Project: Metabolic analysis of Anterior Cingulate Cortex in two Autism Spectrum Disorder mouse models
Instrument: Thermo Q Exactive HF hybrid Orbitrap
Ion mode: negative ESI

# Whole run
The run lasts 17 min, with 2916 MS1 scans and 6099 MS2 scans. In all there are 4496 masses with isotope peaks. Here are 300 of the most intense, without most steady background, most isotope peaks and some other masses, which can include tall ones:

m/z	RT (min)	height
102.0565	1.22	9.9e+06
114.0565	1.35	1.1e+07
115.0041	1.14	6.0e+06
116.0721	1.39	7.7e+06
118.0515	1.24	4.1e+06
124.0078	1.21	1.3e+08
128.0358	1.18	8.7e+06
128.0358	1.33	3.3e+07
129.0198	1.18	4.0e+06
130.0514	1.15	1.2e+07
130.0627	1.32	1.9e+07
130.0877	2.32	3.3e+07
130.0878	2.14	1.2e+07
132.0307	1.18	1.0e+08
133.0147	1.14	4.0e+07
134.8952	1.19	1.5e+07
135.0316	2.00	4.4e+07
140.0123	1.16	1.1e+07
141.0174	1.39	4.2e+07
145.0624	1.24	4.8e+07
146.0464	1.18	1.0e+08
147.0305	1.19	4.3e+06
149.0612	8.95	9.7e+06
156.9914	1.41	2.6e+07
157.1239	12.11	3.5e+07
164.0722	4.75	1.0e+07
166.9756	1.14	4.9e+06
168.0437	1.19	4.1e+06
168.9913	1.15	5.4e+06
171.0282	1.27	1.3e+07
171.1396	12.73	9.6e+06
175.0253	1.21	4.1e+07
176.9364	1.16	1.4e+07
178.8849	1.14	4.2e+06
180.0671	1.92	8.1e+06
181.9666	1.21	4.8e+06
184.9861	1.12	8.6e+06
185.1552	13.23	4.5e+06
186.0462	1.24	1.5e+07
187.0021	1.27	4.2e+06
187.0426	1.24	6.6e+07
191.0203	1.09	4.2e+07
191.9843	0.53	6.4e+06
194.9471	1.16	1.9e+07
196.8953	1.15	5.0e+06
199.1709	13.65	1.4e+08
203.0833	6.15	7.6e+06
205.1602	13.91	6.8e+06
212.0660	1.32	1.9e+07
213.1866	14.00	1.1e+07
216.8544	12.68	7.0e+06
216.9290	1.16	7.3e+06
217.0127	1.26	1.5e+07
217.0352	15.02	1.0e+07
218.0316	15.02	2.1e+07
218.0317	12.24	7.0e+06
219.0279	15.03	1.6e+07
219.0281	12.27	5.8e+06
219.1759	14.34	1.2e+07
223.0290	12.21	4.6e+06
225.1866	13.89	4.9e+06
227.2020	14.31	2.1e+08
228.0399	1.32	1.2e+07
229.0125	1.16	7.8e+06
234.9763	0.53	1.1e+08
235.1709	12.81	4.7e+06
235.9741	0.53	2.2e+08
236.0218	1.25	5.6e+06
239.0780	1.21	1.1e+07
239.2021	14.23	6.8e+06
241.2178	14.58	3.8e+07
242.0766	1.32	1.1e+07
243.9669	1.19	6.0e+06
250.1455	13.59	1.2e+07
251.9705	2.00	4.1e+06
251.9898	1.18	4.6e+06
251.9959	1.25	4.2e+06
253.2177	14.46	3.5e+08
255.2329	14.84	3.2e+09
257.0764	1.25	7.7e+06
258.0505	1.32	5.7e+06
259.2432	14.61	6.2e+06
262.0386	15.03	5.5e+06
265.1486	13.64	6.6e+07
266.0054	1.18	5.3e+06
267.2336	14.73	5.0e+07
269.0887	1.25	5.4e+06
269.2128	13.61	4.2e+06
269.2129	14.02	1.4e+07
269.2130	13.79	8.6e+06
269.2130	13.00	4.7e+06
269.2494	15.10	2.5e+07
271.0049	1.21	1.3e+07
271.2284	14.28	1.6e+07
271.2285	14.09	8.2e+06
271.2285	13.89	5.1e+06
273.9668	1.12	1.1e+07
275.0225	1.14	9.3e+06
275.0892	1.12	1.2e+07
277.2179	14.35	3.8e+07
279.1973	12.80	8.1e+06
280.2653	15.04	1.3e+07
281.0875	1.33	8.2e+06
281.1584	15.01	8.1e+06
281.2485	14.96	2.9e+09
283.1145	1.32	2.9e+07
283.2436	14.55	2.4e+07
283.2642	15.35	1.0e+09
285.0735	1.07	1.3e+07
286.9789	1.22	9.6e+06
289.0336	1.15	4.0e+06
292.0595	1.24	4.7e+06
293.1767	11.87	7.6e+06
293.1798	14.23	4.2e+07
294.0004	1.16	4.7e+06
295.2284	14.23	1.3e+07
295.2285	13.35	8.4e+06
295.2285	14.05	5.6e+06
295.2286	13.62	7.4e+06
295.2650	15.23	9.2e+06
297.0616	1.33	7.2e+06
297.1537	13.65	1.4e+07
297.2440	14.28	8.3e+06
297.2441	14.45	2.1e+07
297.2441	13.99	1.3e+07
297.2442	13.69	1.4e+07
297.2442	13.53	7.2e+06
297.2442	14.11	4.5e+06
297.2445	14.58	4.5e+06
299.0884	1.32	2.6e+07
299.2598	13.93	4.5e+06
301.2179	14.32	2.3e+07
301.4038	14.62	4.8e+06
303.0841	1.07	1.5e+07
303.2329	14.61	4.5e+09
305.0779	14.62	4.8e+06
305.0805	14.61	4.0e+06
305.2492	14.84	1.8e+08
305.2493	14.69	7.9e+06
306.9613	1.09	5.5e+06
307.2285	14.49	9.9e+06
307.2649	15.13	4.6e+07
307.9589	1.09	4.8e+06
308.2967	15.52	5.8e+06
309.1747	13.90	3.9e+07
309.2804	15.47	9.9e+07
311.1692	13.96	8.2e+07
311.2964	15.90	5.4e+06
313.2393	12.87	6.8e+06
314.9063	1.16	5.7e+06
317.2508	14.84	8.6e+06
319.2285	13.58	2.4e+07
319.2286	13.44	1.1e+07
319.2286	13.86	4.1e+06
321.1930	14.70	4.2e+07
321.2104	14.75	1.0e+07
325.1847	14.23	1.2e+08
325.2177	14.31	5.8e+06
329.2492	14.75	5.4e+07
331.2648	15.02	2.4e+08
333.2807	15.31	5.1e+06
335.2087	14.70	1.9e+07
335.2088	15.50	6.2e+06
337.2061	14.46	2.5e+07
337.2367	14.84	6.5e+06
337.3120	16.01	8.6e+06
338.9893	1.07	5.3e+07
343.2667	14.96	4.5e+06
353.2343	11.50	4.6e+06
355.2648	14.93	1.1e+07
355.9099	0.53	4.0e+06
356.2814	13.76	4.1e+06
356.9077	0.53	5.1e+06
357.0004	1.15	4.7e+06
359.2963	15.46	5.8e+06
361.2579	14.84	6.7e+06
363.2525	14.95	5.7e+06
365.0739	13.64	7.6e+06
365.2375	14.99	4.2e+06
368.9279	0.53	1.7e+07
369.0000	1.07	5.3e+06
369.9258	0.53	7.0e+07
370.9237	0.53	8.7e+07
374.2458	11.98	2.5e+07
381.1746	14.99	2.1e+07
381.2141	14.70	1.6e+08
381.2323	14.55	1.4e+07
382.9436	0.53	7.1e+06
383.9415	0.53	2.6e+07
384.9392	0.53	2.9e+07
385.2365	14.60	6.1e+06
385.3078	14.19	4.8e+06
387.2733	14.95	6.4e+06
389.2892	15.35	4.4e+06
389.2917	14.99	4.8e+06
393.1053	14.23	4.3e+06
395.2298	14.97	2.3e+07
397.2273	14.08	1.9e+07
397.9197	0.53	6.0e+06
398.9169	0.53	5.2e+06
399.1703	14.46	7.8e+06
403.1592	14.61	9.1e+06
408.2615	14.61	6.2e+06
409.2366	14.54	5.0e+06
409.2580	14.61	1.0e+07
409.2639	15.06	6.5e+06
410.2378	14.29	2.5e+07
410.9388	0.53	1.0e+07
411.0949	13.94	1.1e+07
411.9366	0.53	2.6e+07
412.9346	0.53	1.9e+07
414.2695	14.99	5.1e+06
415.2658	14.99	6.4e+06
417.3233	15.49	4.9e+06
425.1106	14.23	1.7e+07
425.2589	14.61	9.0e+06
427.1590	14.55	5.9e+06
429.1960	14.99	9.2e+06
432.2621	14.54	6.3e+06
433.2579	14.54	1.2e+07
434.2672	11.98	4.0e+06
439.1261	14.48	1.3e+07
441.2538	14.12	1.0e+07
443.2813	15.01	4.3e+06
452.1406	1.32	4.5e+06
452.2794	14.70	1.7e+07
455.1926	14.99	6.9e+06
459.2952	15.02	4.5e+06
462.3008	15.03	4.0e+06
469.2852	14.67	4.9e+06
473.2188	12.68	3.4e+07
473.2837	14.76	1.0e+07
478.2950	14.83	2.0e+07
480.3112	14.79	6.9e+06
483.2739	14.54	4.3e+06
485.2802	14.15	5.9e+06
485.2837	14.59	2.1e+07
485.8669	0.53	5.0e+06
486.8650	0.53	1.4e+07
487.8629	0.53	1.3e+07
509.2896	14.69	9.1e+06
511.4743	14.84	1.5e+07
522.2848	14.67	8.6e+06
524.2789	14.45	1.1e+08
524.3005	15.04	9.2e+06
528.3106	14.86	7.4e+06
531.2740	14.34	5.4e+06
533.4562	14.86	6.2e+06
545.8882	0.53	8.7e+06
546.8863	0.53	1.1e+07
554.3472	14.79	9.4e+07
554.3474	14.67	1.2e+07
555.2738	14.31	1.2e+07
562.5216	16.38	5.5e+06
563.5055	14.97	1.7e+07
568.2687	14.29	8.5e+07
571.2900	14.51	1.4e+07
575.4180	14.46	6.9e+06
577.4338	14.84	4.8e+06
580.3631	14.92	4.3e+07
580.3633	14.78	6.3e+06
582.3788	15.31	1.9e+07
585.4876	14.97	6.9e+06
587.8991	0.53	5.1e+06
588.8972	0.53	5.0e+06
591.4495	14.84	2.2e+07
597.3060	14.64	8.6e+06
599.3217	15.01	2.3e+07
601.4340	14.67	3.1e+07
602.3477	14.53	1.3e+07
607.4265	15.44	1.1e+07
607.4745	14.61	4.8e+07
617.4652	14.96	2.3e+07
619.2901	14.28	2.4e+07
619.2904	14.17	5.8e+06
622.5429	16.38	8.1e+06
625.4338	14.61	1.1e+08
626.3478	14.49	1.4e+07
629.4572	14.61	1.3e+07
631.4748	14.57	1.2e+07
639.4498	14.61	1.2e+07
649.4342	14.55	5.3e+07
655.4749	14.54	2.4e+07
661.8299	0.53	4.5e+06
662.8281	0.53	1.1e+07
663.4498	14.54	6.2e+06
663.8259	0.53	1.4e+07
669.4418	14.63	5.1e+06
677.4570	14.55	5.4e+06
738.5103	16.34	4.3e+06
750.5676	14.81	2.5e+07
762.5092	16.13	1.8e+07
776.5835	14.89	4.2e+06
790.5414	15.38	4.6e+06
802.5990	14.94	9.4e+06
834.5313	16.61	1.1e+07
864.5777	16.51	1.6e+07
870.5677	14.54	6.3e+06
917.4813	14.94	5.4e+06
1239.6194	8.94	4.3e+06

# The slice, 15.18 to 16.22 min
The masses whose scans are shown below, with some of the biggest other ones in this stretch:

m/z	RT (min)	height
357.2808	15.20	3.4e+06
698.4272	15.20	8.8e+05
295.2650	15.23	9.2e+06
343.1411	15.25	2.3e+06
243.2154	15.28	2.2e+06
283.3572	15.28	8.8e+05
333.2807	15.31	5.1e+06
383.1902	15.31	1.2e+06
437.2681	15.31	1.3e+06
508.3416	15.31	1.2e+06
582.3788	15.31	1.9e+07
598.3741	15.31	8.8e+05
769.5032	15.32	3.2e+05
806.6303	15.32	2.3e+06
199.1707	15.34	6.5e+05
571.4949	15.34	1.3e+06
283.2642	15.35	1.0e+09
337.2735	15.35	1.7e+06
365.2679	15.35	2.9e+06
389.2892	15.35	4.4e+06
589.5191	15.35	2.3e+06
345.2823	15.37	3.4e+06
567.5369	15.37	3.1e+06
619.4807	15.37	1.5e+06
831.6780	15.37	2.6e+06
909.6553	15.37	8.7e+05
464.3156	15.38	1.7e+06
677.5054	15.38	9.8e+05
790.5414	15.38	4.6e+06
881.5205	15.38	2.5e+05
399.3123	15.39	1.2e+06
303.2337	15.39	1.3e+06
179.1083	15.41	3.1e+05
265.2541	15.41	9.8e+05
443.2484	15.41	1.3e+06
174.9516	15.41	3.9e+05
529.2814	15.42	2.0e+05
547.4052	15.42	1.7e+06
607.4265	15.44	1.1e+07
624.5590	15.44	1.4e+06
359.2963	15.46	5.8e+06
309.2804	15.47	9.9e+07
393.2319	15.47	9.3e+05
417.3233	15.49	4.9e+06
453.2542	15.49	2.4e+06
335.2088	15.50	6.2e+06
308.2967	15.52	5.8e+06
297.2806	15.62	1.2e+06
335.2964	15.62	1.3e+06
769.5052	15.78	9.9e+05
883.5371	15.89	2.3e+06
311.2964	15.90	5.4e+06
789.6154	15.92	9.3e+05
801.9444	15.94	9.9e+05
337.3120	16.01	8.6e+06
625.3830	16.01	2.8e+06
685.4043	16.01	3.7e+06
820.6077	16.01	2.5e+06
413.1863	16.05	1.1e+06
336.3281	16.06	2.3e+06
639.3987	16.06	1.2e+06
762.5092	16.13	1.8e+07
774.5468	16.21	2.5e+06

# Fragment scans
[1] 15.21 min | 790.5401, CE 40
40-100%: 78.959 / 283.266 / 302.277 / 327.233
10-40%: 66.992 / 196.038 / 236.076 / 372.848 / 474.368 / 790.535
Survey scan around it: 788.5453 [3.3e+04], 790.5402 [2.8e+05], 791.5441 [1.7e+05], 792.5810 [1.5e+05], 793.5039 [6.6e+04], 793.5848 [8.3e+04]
Lipid: PE 18:0_22:6 (C45H78NO8P, [M-H]-).

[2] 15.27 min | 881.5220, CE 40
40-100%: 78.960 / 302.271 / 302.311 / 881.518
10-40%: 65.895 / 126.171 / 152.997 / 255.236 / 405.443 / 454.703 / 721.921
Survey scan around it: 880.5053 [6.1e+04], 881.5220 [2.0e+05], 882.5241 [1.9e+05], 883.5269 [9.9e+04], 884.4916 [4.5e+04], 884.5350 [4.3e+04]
Best ion formula, uncertain: C47H78O13P-.

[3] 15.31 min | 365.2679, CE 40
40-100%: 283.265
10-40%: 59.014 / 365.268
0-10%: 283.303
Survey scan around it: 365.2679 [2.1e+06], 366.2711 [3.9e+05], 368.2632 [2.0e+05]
Best ion formula, uncertain: C20H38NaO4-. Another ion of the same compound would help confirm this. Estimated probability 0.81.

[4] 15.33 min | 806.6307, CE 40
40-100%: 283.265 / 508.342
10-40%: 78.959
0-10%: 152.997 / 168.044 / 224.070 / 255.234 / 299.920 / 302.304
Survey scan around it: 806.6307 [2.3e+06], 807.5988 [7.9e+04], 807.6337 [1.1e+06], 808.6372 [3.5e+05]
Best ion formula, uncertain: C44H89NO9P-. Estimated probability 0.84.

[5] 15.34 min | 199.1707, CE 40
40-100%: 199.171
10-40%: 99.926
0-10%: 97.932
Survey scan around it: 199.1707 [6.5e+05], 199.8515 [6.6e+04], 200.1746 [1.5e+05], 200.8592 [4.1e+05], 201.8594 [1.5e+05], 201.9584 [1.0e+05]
Composition C12H23O2-; not identified further.

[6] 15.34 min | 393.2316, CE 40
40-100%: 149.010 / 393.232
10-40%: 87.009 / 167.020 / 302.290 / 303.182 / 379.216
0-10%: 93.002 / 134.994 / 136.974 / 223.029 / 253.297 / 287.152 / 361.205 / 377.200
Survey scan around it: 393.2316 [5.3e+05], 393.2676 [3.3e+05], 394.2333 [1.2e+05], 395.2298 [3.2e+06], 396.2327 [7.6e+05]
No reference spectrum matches. Formula: undetermined. Mass differences fit CH4O to 361.205.

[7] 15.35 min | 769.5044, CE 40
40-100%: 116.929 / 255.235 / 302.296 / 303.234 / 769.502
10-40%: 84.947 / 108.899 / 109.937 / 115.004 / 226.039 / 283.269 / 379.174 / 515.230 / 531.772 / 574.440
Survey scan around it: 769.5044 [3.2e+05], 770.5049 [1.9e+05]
Best ion formula, uncertain: C42H74O10P-.

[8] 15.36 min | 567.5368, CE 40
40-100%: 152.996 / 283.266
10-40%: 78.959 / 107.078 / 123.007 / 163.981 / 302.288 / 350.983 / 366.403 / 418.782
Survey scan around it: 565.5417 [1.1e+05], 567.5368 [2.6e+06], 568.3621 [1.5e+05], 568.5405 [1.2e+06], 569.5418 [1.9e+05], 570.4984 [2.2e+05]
Composition C36H71O4-; not identified further. Some main peaks are unassigned, so the spectrum may be mixed.

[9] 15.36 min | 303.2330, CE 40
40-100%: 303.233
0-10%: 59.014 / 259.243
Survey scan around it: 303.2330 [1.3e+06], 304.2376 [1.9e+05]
Composition C20H31O2-; not identified further. Possibly formed in the source. Estimated probability 1.00.

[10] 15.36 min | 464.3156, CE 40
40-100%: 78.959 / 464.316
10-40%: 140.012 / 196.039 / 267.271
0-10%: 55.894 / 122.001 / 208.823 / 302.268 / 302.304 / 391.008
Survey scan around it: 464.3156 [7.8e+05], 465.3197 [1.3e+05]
Likely formula C23H48NO6P ([M-H]-, ion C23H47NO6P-). Estimated probability 0.97.

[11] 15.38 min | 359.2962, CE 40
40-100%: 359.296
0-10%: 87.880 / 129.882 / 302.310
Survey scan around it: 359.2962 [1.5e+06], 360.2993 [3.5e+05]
Best ion formula, uncertain: C24H39O2-.

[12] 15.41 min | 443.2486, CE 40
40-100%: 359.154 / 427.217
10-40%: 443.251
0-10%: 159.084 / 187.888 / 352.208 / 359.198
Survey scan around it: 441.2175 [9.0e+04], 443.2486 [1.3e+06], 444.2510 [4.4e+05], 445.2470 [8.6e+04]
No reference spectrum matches. Tentative formulas, best first: C23H39O6S-, score 0.59. The first would be C23H40O6S as [M-H]-.

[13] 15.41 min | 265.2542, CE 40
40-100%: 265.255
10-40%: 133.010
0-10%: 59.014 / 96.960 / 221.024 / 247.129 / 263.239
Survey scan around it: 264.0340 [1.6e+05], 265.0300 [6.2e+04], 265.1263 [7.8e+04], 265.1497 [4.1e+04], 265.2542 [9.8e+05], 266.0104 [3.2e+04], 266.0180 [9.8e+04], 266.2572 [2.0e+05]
Best ion formula, uncertain: C18H33O-. Another ion of the same compound would help confirm this.

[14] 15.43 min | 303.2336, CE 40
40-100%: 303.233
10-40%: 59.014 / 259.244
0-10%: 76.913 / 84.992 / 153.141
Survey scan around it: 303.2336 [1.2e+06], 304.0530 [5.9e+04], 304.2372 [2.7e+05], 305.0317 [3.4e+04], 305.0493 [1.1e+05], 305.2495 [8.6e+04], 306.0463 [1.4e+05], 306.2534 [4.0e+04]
Likely formula C20H32O2 ([M-H]-, ion C20H31O2-). Estimated probability 0.89.

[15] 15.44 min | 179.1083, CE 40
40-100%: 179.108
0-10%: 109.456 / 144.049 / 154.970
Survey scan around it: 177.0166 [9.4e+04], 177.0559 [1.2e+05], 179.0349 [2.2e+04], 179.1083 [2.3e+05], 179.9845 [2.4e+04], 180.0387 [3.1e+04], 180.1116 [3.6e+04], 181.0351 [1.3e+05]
Composition C11H15O2-; not identified further. This scan alone may not settle the call.

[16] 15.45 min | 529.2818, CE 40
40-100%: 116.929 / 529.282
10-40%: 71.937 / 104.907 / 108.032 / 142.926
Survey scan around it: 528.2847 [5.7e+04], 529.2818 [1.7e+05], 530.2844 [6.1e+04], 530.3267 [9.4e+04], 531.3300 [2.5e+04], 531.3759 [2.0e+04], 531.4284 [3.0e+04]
Best ion formula, uncertain: C30H41O8-. Some main peaks are unassigned, so the spectrum may be mixed.

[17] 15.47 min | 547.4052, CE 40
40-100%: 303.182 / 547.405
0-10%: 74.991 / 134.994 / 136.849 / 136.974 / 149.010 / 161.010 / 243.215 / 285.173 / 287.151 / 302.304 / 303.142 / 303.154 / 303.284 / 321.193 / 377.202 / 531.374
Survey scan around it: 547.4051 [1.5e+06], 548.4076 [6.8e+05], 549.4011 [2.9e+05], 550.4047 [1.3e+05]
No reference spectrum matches. Tentative formulas, best first: C30H59O6S-, score 0.46.

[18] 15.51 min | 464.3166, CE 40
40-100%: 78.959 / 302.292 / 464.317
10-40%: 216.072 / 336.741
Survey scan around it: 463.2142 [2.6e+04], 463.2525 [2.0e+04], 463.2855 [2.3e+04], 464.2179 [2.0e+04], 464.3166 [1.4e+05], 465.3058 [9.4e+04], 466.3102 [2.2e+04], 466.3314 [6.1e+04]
Likely formula C23H48NO6P ([M-H]-, ion C23H47NO6P-). Estimated probability 0.92. Likely class: Glycerophospholipids. This scan alone may not settle the call.

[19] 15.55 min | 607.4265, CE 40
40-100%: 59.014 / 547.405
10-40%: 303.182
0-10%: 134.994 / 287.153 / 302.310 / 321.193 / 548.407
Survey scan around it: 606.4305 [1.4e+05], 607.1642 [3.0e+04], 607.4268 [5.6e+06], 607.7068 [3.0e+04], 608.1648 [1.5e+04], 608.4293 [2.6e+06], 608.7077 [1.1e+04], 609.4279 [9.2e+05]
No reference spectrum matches. Tentative formulas, best first: C32H63O8S-, score 0.89. Mass differences fit C2H4O2 to 547.405.

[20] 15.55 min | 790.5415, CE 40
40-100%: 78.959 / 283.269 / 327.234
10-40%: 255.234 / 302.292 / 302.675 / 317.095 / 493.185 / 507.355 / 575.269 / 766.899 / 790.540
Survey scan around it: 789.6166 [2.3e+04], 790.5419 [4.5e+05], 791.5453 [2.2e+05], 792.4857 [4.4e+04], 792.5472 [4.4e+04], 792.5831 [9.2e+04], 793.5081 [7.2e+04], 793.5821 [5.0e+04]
Composition C45H77NO8P-; not identified further. This scan alone may not settle the call.

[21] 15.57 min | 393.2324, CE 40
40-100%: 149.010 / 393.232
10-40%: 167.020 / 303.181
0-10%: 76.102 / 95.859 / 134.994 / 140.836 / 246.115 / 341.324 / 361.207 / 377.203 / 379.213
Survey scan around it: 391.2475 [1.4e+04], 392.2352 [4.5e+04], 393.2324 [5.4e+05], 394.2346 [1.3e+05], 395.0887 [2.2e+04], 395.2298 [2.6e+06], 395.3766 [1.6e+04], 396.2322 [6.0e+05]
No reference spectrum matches. Tentative formulas, best first: C19H37O6S-, score 0.79. The first would be C19H38O6S as [M-H]-. Mass differences fit CH4O to 361.207.

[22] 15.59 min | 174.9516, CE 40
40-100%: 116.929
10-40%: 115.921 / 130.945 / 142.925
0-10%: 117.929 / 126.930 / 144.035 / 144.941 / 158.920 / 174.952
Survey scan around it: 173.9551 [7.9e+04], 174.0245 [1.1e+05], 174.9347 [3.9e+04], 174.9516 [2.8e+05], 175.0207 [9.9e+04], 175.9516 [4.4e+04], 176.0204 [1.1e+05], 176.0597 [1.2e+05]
Reads as inorganic or metal-containing ion. Estimated probability 0.80.

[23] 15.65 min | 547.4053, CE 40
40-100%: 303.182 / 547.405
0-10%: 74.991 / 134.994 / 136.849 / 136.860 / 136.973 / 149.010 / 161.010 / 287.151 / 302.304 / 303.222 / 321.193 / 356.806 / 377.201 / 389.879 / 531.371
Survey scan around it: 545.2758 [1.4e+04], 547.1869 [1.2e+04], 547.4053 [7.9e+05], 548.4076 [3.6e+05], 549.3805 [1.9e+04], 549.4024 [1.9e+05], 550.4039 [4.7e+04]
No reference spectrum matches. Tentative formulas, best first: C30H59O6S-, score 0.38.

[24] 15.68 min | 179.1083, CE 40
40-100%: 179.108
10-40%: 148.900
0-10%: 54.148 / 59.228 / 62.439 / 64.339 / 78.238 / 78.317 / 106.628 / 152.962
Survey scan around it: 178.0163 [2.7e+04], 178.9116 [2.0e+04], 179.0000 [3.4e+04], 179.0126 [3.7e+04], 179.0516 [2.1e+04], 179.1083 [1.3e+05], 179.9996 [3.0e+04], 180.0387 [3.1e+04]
Composition C11H15O2-; not identified further. This scan alone may not settle the call. The spectrum may be mixed.

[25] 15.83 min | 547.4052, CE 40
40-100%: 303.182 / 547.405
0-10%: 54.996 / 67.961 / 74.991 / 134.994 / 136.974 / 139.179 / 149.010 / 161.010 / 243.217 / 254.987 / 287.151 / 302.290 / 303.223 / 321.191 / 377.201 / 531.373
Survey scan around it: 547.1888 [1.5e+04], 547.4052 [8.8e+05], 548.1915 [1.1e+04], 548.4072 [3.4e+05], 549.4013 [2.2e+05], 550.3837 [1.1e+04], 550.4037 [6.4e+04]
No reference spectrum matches. Tentative formulas, best first: C30H59O6S-, score 0.44.

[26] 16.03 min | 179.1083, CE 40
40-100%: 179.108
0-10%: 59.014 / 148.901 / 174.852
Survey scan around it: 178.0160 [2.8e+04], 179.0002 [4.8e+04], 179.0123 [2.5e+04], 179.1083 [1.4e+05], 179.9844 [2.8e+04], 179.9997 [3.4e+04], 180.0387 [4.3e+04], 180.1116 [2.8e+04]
Best ion formula, uncertain: C11H15O2-.

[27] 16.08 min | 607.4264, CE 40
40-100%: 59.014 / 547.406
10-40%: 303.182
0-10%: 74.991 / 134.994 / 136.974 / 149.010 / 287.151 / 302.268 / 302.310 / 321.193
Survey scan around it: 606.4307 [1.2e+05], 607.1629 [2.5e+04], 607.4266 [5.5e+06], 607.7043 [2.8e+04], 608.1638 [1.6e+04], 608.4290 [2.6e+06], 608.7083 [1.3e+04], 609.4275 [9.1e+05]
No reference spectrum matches. Tentative formulas, best first: C32H63O8S-, score 0.39. Mass differences fit C2H4O2 to 547.406.

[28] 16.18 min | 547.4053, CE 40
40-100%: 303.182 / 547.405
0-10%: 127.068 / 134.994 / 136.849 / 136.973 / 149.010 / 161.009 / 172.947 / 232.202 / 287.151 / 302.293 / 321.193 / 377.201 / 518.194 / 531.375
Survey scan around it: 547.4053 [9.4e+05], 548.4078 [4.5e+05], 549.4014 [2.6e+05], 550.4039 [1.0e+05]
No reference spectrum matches. Tentative formulas, best first: C30H59O6S-, score 0.60. The first would be C30H60O6S as [M-H]-.

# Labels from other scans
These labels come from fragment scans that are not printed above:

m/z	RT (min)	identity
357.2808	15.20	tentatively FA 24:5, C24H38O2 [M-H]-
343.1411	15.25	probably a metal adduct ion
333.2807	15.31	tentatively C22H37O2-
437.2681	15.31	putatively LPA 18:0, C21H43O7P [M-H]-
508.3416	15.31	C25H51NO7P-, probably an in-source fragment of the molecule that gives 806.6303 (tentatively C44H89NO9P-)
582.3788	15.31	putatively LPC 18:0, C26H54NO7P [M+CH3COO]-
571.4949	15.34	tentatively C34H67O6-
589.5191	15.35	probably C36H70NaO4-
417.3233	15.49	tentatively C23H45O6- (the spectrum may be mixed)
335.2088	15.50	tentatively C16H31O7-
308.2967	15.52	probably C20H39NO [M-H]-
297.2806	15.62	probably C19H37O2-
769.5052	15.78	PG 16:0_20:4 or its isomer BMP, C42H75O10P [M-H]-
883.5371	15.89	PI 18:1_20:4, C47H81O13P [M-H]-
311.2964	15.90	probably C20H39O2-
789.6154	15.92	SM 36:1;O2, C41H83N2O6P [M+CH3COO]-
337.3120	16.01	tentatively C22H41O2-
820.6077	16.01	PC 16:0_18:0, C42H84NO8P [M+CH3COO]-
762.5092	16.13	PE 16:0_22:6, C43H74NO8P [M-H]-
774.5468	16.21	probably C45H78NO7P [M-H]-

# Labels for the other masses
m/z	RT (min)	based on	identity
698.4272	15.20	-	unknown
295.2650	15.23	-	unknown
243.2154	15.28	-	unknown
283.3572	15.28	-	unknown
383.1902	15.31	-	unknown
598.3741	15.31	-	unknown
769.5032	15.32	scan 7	tentatively C42H74O10P-
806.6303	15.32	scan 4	tentatively C44H89NO9P-
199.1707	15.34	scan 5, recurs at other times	probably C12H23O2- (perhaps background, or a peak's tail)
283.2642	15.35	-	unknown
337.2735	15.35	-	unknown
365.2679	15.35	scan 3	tentatively C20H38NaO4-
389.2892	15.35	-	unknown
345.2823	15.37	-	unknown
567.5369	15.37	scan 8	probably C36H71O4- (the spectrum may be mixed)
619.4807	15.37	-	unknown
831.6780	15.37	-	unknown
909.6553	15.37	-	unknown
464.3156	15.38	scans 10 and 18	probably C23H48NO6P [M-H]-
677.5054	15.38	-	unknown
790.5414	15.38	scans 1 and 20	PE 18:0_22:6, C45H78NO8P [M-H]-
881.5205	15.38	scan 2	tentatively C47H78O13P-
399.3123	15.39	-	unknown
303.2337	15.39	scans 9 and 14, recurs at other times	probably C20H32O2 [M-H]- (perhaps background, or a peak's tail)
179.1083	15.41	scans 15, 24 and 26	probably C11H15O2-
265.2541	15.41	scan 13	tentatively C18H33O-
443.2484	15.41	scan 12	unknown
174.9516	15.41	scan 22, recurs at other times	probably an inorganic or metal-containing ion (perhaps background, or a peak's tail)
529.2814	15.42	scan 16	tentatively C30H41O8- (the spectrum may be mixed)
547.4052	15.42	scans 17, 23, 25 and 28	unknown
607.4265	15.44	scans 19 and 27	unknown
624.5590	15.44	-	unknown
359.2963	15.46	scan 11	tentatively C24H39O2-
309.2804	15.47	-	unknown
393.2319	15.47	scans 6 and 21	unknown
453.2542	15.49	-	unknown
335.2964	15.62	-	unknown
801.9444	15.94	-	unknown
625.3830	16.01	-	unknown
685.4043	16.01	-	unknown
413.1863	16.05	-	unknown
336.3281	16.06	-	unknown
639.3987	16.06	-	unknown